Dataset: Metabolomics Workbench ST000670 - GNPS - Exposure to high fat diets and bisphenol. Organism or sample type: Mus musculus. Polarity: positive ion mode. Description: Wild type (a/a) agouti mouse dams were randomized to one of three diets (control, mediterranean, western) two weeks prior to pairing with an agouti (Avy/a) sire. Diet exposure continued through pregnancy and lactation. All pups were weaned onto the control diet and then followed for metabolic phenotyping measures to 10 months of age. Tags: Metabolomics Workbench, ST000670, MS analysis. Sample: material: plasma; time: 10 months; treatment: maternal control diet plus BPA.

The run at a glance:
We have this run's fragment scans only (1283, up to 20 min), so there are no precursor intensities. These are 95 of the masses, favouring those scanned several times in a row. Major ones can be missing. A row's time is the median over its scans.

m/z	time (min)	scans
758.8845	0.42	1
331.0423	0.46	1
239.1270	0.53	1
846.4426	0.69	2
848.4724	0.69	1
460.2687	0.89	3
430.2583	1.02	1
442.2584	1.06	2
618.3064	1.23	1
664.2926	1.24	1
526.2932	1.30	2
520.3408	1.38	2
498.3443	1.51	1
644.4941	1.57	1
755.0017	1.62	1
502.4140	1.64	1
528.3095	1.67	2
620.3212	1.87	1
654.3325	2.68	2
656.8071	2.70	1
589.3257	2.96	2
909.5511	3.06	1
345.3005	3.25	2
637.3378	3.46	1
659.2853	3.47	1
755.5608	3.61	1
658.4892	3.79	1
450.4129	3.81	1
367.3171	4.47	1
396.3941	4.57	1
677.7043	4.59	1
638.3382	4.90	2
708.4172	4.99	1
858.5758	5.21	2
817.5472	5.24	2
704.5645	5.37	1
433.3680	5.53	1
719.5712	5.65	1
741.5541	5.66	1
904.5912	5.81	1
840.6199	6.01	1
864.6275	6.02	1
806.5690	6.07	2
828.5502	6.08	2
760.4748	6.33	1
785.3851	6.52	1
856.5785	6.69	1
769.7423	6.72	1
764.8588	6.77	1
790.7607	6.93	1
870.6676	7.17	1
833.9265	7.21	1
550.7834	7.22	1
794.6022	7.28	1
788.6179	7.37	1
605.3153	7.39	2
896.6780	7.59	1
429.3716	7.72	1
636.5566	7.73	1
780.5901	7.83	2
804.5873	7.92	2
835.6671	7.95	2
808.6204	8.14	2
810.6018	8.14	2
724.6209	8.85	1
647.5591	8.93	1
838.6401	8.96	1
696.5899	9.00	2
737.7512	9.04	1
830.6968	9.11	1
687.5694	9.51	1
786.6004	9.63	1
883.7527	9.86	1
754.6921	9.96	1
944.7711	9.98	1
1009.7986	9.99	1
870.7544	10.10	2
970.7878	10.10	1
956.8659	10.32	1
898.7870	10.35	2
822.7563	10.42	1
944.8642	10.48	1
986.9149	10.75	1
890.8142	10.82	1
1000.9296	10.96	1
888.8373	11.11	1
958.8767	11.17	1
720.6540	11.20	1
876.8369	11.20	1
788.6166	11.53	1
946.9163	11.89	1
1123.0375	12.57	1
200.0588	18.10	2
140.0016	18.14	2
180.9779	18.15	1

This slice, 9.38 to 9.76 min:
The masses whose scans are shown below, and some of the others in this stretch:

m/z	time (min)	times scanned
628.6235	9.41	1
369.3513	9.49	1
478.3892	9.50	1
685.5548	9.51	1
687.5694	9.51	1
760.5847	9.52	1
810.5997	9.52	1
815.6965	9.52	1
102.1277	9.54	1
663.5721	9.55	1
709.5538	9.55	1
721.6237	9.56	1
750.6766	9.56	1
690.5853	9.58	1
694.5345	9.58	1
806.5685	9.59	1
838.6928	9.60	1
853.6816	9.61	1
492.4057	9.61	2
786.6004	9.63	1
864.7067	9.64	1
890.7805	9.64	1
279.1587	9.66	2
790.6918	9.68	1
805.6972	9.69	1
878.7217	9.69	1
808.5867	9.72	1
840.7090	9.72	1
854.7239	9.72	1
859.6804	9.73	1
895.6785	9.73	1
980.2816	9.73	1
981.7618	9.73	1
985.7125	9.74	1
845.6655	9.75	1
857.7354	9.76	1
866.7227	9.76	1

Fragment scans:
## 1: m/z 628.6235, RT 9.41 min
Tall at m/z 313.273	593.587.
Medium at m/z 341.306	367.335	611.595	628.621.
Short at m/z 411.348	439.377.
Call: C39H82NO4+ fits the precursor's mass; [M+NH4]+ of C39H78O4. Structure not assigned.
Peak formulas, by exact mass:
- 628.621 C39H82NO4+ (precursor)
- 611.595 C39H79O4+ (NH3 lost)
- 593.587 C39H77O3+ (H2O + NH3 lost)
- 341.306 C21H41O3+
- 313.273 C19H37O3+

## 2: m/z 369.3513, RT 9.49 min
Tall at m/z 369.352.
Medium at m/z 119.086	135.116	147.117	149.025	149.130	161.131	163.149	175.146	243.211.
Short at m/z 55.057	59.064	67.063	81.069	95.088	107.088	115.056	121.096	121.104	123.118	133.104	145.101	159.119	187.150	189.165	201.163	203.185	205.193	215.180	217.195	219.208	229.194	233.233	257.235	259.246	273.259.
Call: Composition C27H45+; not identified further. A better scan would help confirm this.

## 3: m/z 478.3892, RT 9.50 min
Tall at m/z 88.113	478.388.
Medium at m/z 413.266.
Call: Best ion formula, uncertain: C29H52NO4+.

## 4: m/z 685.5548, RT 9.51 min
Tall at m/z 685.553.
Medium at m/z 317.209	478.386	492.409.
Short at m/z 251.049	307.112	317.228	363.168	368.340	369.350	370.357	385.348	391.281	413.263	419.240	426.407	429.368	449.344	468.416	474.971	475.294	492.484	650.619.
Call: Best ion formula, uncertain: C45H74NaO3+. A better scan would help confirm this.

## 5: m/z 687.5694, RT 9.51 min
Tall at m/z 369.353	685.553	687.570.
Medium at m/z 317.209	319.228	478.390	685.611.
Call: Best ion formula, uncertain: C47H75O3+. A better scan would help confirm this.

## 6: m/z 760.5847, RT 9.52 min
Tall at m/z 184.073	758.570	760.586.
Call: PC 34:1, C42H82NO8P, [M+H]+; phosphatidylcholine by its class-specific fragments.
Peak formulas, by exact mass:
- 760.586 C42H83NO8P+ (precursor)
- 184.073 C5H15NO4P+

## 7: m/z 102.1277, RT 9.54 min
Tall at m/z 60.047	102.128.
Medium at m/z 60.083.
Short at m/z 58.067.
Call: Best ion formula, uncertain: C6H16N+.

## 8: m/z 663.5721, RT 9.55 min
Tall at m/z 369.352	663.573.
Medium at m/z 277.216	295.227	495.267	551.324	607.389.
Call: Ion C45H75O3+, likely [M+H]+ of C45H74O3; structure open. Class: Steroids and steroid derivatives.
Possible structures for C45H74O3 [M+H]+ (probability):
- CCCCCc1oc(CCCCCCC(=O)OC2CCC3(C)C(=CCC4C3CCC3(C)C(C(C)CCCC(C)C)CCC43)C2)c(C)c1C 0.14
- other 0.86
Peak formulas, by exact mass:
- 663.573 C45H75O3+ (precursor)
- 369.352 C27H45+
- 295.227 C18H31O3+
- 277.216 C18H29O2+

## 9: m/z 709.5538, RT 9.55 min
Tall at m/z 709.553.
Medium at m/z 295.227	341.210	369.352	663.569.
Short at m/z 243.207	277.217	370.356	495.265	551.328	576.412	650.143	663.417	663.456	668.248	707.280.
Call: A weak lead: CE 20:5;O, C47H74O3, [M+Na]+.
Peak formulas, by exact mass:
- 709.553 C47H74NaO3+ (precursor)
- 295.227 C18H31O3+
- 277.217 C18H29O2+

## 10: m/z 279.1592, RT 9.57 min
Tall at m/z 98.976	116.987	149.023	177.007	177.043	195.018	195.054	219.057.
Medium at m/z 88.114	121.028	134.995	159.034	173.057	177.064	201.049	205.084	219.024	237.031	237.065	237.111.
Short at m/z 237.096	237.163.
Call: Ion C16H23O4+, likely [M+H]+ of C16H22O4; structure open. Some main peaks are unassigned, so the spectrum may be mixed.

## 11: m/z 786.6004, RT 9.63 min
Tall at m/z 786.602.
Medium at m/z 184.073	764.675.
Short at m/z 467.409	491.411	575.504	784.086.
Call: Lipid: PC 36:2 (C44H84NO8P, [M+H]+).
Peak formulas, by exact mass:
- 786.602 C44H85NO8P+ (precursor)
- 575.504 C37H67O4+
- 491.411 C31H55O4+
- 467.409 C29H55O4+
- 184.073 C5H15NO4P+

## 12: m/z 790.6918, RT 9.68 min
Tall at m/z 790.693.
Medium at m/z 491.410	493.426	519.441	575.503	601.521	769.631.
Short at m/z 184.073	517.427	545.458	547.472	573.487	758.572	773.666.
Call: triacylglycerol; TG 46:3; C49H88O6; [M+NH4]+. Only the total of carbons and double bonds is known.
Peak formulas, by exact mass:
- 790.693 C49H92NO6+ (precursor)
- 773.666 C49H89O6+ (NH3 lost)
- 601.521 C39H69O4+ (C10H23NO2 lost)
- 575.503 C37H67O4+
- 573.487 C37H65O4+
- 547.472 C35H63O4+
- 545.458 C35H61O4+
- 519.441 C33H59O4+
- 517.427 C33H57O4+
- 493.426 C31H57O4+
- 491.410 C31H55O4+

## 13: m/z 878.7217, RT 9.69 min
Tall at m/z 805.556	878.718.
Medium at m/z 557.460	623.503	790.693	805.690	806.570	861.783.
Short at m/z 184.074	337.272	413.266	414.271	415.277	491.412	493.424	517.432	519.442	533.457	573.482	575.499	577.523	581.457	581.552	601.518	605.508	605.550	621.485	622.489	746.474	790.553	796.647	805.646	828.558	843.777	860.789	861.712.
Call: Level 4: C56H96NO6+.
Peak formulas, by exact mass:
- 878.718 C56H96NO6+ (precursor)
- 796.647 C50H86NO6+ (C6H10 lost)
- 790.693 C49H92NO6+ (C7H4 lost)
- 623.503 C41H67O4+
- 621.485 C41H65O4+
- 605.550 C39H73O4+
- 601.518 C39H69O4+
- 581.552 C37H73O4+
- 581.457 C38H61O4+
- 533.457 C34H61O4+
- 519.442 C33H59O4+
- 493.424 C31H57O4+
- 491.412 C31H55O4+

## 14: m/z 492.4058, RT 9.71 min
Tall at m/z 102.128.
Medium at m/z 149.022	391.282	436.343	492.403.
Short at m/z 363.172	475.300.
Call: Best ion formula, uncertain: C30H54NO4+. A better scan would help confirm this.
Peak formulas, by exact mass:
- 492.403 C30H54NO4+ (precursor)
- 436.343 C26H46NO4+ (C4H8 lost)

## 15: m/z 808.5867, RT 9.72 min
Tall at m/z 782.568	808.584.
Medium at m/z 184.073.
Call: Probably PC 36:2, C44H84NO8P, as [M+Na]+.

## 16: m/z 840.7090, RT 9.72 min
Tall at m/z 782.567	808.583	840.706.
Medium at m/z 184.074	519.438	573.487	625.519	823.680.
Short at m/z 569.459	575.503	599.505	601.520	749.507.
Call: Best ion formula, uncertain: C53H94NO6+.

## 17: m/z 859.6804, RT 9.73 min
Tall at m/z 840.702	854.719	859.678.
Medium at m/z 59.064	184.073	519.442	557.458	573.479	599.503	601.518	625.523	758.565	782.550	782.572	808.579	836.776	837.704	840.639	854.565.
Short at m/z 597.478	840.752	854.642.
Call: Best ion formula, uncertain: C54H92NaO6+. This ion alone may not settle the call. Some main peaks are unassigned, so the spectrum may be mixed.

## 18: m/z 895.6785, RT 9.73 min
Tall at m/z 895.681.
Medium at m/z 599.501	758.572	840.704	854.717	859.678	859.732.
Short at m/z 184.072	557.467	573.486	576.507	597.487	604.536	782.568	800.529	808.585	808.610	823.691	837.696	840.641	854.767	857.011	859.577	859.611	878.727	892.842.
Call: Best ion formula, uncertain: C57H92NaO6+. This ion alone may not settle the call.

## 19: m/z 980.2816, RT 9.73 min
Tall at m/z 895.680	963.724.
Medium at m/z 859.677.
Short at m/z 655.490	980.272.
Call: Likely siloxane background ion. A better scan would help confirm this.

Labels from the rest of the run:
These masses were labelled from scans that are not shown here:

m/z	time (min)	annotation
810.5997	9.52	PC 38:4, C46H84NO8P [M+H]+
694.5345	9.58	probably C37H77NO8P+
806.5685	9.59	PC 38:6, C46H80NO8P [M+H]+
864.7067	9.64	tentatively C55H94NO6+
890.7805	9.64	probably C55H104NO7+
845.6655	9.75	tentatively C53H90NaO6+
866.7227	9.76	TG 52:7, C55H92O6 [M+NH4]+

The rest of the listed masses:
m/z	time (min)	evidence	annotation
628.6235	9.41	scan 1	probably C39H78O4 [M+NH4]+
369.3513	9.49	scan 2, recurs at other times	probably C27H45+ (perhaps background, or a peak's tail)
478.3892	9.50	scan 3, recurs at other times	tentatively C29H52NO4+ (perhaps background, or a peak's tail)
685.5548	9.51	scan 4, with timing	probably [M+Na]+ of the molecule that gives 663.5721 (C45H74O3)
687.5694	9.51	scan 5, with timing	probably [M+H]+ of the molecule that gives 709.5538 (tentatively CE 20:5;O)
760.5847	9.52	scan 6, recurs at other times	PC 34:1, C42H82NO8P [M+H]+ (perhaps background, or a peak's tail)
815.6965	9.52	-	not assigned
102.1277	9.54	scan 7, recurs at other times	tentatively C6H16N+ (perhaps background, or a peak's tail)
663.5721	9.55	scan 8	probably C45H74O3 [M+H]+
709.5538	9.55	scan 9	tentatively CE 20:5;O, C47H74O3 [M+Na]+
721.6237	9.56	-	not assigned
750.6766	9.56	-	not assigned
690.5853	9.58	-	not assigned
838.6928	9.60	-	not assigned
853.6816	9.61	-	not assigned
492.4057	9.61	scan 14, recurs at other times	tentatively C30H54NO4+ (perhaps background, or a peak's tail)
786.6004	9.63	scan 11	PC 36:2, C44H84NO8P [M+H]+
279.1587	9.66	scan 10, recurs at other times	probably C16H22O4 [M+H]+ (the spectrum may be mixed) (perhaps background, or a peak's tail)
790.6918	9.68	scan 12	TG 46:3, C49H88O6 [M+NH4]+
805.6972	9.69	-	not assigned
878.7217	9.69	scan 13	C56H96NO6+
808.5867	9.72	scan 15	likely PC 36:2, C44H84NO8P [M+Na]+
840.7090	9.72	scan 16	tentatively C53H94NO6+
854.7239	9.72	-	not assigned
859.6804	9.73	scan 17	tentatively C54H92NaO6+ (the spectrum may be mixed)
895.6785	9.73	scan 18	tentatively C57H92NaO6+
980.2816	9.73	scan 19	probably a siloxane background ion
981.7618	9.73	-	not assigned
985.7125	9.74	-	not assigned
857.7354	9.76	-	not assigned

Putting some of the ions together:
- At 9.55 min, 2 masses probably come from one molecule, C45H74O3: 663.5721 [M+H]+ and 685.5548 [M+Na]+.
- At 9.55 min, 2 masses probably come from one molecule, tentatively CE 20:5;O (C47H74O3): 709.5538 [M+Na]+ and 687.5694 [M+H]+.